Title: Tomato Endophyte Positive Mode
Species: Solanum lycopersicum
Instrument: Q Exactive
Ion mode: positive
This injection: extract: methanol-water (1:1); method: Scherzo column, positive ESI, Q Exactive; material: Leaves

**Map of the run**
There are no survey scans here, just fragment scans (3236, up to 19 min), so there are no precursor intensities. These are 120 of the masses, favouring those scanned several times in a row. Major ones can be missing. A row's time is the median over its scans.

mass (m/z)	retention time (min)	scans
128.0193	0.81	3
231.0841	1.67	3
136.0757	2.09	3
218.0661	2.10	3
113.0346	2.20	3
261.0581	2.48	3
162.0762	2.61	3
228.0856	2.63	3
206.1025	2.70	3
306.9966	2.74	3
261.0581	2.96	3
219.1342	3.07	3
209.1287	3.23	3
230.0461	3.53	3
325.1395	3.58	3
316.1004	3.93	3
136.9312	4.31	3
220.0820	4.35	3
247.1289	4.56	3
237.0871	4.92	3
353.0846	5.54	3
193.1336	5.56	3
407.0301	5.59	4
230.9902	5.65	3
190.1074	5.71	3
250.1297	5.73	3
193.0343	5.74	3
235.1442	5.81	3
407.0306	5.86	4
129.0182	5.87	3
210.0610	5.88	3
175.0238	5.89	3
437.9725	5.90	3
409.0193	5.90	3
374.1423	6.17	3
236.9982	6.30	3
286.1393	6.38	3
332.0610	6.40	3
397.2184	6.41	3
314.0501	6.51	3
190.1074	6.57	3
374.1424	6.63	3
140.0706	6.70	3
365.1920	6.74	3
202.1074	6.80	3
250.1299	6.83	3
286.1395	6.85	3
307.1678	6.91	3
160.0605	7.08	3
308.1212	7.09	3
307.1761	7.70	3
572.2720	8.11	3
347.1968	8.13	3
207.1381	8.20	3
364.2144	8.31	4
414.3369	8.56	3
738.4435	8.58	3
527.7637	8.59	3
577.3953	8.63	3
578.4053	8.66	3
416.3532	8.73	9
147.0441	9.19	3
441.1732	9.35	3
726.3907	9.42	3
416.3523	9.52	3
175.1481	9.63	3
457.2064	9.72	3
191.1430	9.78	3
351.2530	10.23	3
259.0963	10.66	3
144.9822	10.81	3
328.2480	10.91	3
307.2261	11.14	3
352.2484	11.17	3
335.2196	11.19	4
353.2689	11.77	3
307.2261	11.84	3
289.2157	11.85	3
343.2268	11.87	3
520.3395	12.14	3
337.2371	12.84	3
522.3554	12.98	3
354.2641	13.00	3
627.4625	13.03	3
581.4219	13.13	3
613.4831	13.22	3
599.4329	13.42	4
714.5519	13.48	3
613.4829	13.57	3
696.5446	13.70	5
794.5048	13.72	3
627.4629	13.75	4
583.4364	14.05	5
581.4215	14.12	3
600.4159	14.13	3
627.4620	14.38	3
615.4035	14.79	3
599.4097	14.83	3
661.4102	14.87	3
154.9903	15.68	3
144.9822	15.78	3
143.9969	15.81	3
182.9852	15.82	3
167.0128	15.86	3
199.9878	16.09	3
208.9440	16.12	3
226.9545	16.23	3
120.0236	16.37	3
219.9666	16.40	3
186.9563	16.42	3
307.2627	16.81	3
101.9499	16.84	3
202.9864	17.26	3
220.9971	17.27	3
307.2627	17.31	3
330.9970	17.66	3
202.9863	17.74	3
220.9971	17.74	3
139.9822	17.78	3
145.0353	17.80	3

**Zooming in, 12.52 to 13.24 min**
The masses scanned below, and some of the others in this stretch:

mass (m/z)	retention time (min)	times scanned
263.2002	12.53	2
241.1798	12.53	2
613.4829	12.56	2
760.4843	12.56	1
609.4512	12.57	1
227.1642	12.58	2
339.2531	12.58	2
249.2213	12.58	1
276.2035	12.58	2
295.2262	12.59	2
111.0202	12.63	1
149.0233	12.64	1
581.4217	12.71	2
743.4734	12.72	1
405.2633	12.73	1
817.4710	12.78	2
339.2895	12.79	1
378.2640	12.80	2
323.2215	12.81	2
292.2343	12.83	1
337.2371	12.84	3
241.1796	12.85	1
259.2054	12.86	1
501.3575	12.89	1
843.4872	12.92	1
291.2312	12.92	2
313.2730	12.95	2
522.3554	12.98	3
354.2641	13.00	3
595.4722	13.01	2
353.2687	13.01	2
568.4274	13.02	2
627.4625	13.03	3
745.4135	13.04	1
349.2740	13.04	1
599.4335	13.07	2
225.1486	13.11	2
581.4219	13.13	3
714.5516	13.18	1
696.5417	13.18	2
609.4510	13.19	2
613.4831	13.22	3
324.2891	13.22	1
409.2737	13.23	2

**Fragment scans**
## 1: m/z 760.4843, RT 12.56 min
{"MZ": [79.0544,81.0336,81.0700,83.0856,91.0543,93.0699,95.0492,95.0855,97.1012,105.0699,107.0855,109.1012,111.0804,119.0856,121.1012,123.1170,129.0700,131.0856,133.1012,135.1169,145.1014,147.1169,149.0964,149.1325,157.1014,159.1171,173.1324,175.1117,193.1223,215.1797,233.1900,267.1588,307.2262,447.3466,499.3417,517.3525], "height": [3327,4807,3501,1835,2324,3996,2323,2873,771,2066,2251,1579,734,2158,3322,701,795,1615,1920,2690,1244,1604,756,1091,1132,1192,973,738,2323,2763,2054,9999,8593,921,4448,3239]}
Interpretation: Best ion formula, uncertain: C39H70NO13+.

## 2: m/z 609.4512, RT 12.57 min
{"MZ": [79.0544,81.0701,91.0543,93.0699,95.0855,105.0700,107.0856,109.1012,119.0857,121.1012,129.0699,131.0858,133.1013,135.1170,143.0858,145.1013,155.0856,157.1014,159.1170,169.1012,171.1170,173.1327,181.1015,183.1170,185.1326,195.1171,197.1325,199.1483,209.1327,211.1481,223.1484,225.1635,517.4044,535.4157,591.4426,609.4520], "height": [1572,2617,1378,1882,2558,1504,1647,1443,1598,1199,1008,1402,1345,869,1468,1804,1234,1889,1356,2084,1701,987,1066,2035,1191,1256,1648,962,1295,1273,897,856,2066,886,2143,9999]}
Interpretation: Ion formula C39H61O5+; adduct and structure open.

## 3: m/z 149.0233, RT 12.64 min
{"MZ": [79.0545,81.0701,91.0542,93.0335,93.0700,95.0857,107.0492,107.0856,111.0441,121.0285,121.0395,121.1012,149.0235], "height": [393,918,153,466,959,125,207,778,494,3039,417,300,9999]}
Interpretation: Precursor loses CO to 121.0285. Ion formula C8H5O3+; adduct and structure open.

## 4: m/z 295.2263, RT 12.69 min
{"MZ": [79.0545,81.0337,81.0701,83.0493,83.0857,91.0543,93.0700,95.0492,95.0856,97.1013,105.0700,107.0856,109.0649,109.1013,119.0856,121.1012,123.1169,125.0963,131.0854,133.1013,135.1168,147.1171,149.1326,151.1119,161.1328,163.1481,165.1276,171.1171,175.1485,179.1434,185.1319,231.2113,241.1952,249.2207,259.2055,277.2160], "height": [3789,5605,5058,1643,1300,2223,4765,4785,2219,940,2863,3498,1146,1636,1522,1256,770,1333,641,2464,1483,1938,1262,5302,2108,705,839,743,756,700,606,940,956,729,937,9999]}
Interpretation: Precursor loses H2O to 277.2160. C18H31O3+; most likely C18H30O3 as [M+H]+. No structure assigned.

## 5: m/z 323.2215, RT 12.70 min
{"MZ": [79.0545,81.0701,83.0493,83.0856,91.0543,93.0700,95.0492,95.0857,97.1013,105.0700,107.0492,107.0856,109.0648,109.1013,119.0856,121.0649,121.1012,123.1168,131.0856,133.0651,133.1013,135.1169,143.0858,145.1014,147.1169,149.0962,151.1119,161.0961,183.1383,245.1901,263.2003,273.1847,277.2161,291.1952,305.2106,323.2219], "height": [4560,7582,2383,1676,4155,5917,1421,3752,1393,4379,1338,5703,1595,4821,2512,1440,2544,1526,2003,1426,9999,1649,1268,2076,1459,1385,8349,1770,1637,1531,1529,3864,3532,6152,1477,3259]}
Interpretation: Precursor loses H2O to 305.2106, CH4O to 291.1952, CH2O2 to 277.2161, C2H4O2 to 263.2003. A weak lead: FA 18:4;O2 methyl ester, C19H30O4, [M+H]+.

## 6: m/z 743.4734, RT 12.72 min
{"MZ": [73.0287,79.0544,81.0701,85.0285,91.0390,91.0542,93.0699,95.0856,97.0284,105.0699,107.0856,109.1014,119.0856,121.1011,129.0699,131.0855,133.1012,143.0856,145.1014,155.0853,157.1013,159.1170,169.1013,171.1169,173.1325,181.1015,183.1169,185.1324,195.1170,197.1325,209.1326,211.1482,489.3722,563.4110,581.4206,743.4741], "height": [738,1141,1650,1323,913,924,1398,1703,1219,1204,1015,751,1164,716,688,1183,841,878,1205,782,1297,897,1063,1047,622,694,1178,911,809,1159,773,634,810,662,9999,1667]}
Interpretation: Precursor loses C6H10O5 to 581.4206. Fragments with one fitting formula: 157.1013 C12H13+, 95.0856 C7H11+, 93.0699 C7H9+, 85.0285 C4H5O2+, 81.0701 C6H9+. Candidate ion formulas, none certain: C43H67O10+ 0.62. Top candidate: [M+H]+ of C43H66O10.

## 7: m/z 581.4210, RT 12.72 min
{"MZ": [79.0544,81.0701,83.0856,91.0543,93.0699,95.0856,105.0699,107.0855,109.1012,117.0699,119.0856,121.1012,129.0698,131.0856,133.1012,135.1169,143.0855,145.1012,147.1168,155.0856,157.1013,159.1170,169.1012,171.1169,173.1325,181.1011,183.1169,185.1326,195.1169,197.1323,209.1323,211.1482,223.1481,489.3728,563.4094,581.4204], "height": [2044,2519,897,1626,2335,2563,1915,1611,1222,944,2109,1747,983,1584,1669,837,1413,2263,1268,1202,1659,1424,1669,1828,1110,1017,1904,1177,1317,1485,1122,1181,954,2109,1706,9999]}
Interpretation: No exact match. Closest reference: Alisol F 24-acetate, CC(=O)OC(C1CC(C)C2=C3CC(O)C4C5(C)CCC(=O)C(C)(C)C5CCC4(C)C3(C)CC2O1)C(C)(C)O ([M+H-H2O]+ 513.3575), shifted by +68.0626 (+C5H8). 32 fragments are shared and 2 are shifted. That gives C37H57O5+. The link is tentative.

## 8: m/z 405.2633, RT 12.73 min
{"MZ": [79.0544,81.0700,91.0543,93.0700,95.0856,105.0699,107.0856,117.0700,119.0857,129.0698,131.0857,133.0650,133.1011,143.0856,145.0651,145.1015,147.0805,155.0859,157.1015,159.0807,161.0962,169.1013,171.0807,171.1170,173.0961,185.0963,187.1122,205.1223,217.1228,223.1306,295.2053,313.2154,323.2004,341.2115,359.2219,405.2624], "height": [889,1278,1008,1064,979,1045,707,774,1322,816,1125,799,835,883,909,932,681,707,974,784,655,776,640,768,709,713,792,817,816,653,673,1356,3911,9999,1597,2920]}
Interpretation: Ion formula C24H37O5+; adduct and structure open.

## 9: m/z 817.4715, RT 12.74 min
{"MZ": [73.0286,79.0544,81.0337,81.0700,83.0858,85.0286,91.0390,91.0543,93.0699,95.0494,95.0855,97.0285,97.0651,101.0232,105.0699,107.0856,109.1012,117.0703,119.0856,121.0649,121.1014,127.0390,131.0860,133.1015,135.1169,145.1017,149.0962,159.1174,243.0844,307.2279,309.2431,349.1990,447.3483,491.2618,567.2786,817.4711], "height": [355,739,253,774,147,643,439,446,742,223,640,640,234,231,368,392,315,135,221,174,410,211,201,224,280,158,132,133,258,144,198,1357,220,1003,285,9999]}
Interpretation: Fragments with one fitting formula: 97.0285 C5H5O2+, 93.0699 C7H9+, 85.0286 C4H5O2+, 81.0700 C6H9+, 79.0544 C6H7+.

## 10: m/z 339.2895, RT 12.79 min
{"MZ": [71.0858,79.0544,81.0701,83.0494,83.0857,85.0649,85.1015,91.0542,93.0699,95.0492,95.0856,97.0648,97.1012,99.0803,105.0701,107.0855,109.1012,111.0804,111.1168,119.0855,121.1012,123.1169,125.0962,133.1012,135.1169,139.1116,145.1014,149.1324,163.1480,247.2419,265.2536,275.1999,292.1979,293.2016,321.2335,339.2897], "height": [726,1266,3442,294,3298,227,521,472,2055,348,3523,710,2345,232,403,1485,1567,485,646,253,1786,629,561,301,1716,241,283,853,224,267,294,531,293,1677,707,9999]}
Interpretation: Ion formula C21H39O3+; adduct and structure open.

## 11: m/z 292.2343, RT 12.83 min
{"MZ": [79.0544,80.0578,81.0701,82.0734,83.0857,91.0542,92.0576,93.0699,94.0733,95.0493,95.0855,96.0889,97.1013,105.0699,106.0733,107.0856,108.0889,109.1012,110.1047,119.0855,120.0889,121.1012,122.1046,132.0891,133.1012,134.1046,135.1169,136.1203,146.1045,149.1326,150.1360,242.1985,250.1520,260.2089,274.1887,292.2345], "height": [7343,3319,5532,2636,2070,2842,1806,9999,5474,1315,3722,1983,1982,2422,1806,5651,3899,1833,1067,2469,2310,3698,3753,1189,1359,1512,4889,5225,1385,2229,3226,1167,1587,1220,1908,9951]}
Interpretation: Precursor loses CH4O to 260.2089. Best ion formula, uncertain: C19H31O2+. What was isolated is the M+1 isotope of that ion.

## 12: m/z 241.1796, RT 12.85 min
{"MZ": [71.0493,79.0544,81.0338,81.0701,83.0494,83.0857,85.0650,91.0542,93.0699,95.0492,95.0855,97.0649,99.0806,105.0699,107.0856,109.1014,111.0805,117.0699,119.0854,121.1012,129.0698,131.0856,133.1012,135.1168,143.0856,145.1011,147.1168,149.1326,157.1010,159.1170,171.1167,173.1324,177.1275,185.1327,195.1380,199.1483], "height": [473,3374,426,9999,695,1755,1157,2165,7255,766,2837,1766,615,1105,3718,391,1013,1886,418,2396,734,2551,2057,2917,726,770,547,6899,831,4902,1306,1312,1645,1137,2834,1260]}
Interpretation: Precursor loses C2H6O to 195.1380. A weak lead: FA 12:2;O ethyl ester, C14H24O3, [M+H]+.

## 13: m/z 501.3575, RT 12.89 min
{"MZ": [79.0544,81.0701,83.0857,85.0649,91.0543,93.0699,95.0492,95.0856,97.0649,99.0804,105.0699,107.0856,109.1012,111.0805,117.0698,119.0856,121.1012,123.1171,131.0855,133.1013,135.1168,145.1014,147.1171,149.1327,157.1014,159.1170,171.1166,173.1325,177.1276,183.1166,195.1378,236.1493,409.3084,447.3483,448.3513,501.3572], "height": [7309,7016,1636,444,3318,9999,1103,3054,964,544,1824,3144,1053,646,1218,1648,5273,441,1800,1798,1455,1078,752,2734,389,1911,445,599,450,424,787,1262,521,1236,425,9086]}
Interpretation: Best ion formula, uncertain: C31H49O5+.

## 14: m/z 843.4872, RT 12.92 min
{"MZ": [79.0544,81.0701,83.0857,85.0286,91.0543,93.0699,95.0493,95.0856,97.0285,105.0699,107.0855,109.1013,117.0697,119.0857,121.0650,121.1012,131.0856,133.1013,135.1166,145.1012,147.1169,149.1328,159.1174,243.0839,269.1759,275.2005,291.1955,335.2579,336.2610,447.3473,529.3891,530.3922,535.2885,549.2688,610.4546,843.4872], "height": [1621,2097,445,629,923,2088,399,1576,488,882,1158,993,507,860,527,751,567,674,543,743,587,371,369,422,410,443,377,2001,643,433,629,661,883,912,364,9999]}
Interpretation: C45H72NaO13+; most likely C45H72O13 as [M+Na]+. No structure assigned. A better scan would help confirm this.

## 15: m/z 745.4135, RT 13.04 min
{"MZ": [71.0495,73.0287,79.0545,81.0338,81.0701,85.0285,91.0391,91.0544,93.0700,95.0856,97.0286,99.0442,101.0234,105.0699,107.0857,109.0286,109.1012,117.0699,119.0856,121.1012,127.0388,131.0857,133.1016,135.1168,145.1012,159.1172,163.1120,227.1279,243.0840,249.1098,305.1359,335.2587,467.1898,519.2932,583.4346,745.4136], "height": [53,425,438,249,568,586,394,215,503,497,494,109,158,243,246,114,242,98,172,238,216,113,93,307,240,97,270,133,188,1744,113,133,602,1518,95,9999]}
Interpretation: C39H62NaO12+; most likely C39H62O12 as [M+Na]+. No structure assigned.

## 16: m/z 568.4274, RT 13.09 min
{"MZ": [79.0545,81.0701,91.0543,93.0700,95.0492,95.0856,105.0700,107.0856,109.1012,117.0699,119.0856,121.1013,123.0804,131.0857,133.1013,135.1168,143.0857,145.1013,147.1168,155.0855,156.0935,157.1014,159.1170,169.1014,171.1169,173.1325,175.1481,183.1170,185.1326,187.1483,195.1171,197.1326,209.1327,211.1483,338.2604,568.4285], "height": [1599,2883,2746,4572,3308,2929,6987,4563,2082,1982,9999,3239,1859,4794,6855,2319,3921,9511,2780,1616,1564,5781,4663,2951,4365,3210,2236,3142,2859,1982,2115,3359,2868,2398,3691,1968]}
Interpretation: Fragments with one fitting formula: 157.1014 C12H13+, 145.1013 C11H13+, 133.1013 C10H13+, 119.0856 C9H11+, 105.0700 C8H9+. Candidate ion formulas, none certain: C36H59NO2P+ 0.14.

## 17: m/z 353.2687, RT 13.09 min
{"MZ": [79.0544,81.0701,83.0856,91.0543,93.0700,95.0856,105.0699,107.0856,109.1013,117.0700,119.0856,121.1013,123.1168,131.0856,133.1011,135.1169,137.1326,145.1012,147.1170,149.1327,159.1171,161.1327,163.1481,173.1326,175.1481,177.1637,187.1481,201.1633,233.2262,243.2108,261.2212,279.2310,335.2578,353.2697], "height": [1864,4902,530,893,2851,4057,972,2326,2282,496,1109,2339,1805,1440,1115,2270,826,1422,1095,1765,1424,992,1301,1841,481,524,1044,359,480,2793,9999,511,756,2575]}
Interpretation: A weak lead: MG 18:3, C21H36O4, [M+H]+.

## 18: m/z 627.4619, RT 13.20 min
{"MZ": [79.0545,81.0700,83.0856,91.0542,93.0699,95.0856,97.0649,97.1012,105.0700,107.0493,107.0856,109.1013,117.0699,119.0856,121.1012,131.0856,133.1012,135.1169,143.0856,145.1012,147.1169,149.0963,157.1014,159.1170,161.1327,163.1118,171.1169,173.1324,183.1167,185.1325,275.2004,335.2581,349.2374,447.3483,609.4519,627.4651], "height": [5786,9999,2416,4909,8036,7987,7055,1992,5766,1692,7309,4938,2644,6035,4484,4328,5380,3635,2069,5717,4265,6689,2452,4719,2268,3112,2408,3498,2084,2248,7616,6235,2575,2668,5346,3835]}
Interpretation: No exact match. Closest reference: DG 36:6 ([M+H]+ 613.4827), shifted by +13.9793 (+O -H2). 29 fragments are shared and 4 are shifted. That gives C39H62O6 ([M+H]+). Reads as CH2 oxidized to a carbonyl. The scaffold is a hypothesis.

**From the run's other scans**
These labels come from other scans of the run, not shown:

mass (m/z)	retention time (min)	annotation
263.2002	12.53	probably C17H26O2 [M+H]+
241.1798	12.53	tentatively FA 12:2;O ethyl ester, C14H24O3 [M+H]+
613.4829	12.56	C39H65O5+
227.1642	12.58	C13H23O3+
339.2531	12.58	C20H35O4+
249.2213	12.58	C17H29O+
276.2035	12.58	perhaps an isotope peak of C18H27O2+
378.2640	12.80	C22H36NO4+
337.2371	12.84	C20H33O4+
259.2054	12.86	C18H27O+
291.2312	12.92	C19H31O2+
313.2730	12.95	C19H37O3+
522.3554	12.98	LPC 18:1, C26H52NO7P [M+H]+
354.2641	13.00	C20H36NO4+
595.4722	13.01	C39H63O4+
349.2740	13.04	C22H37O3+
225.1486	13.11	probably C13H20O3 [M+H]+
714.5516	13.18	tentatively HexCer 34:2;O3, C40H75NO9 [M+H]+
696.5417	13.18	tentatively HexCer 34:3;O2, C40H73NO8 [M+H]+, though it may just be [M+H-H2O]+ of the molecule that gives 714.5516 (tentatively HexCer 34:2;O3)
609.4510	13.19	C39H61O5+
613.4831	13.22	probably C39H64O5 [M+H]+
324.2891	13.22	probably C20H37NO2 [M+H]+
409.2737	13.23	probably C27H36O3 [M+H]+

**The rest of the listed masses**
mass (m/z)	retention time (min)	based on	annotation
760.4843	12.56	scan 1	tentatively C39H70NO13+
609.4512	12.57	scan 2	C39H61O5+
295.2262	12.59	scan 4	probably C18H30O3 [M+H]+
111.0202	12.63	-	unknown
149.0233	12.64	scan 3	probably C8H5O3+
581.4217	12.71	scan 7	C37H57O5+
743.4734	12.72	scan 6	unknown
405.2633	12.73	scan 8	C24H37O5+
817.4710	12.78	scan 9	unknown
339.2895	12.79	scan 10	C21H39O3+
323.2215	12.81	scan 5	tentatively FA 18:4;O2 methyl ester, C19H30O4 [M+H]+
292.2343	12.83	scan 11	perhaps an isotope peak of C19H31O2+
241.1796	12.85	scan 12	tentatively FA 12:2;O ethyl ester, C14H24O3 [M+H]+
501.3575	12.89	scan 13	tentatively C31H49O5+
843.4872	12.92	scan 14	probably C45H72O13 [M+Na]+
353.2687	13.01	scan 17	tentatively MG 18:3, C21H36O4 [M+H]+
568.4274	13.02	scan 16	unknown
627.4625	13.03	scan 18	probably C39H62O6 [M+H]+
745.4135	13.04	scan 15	probably C39H62O12 [M+Na]+
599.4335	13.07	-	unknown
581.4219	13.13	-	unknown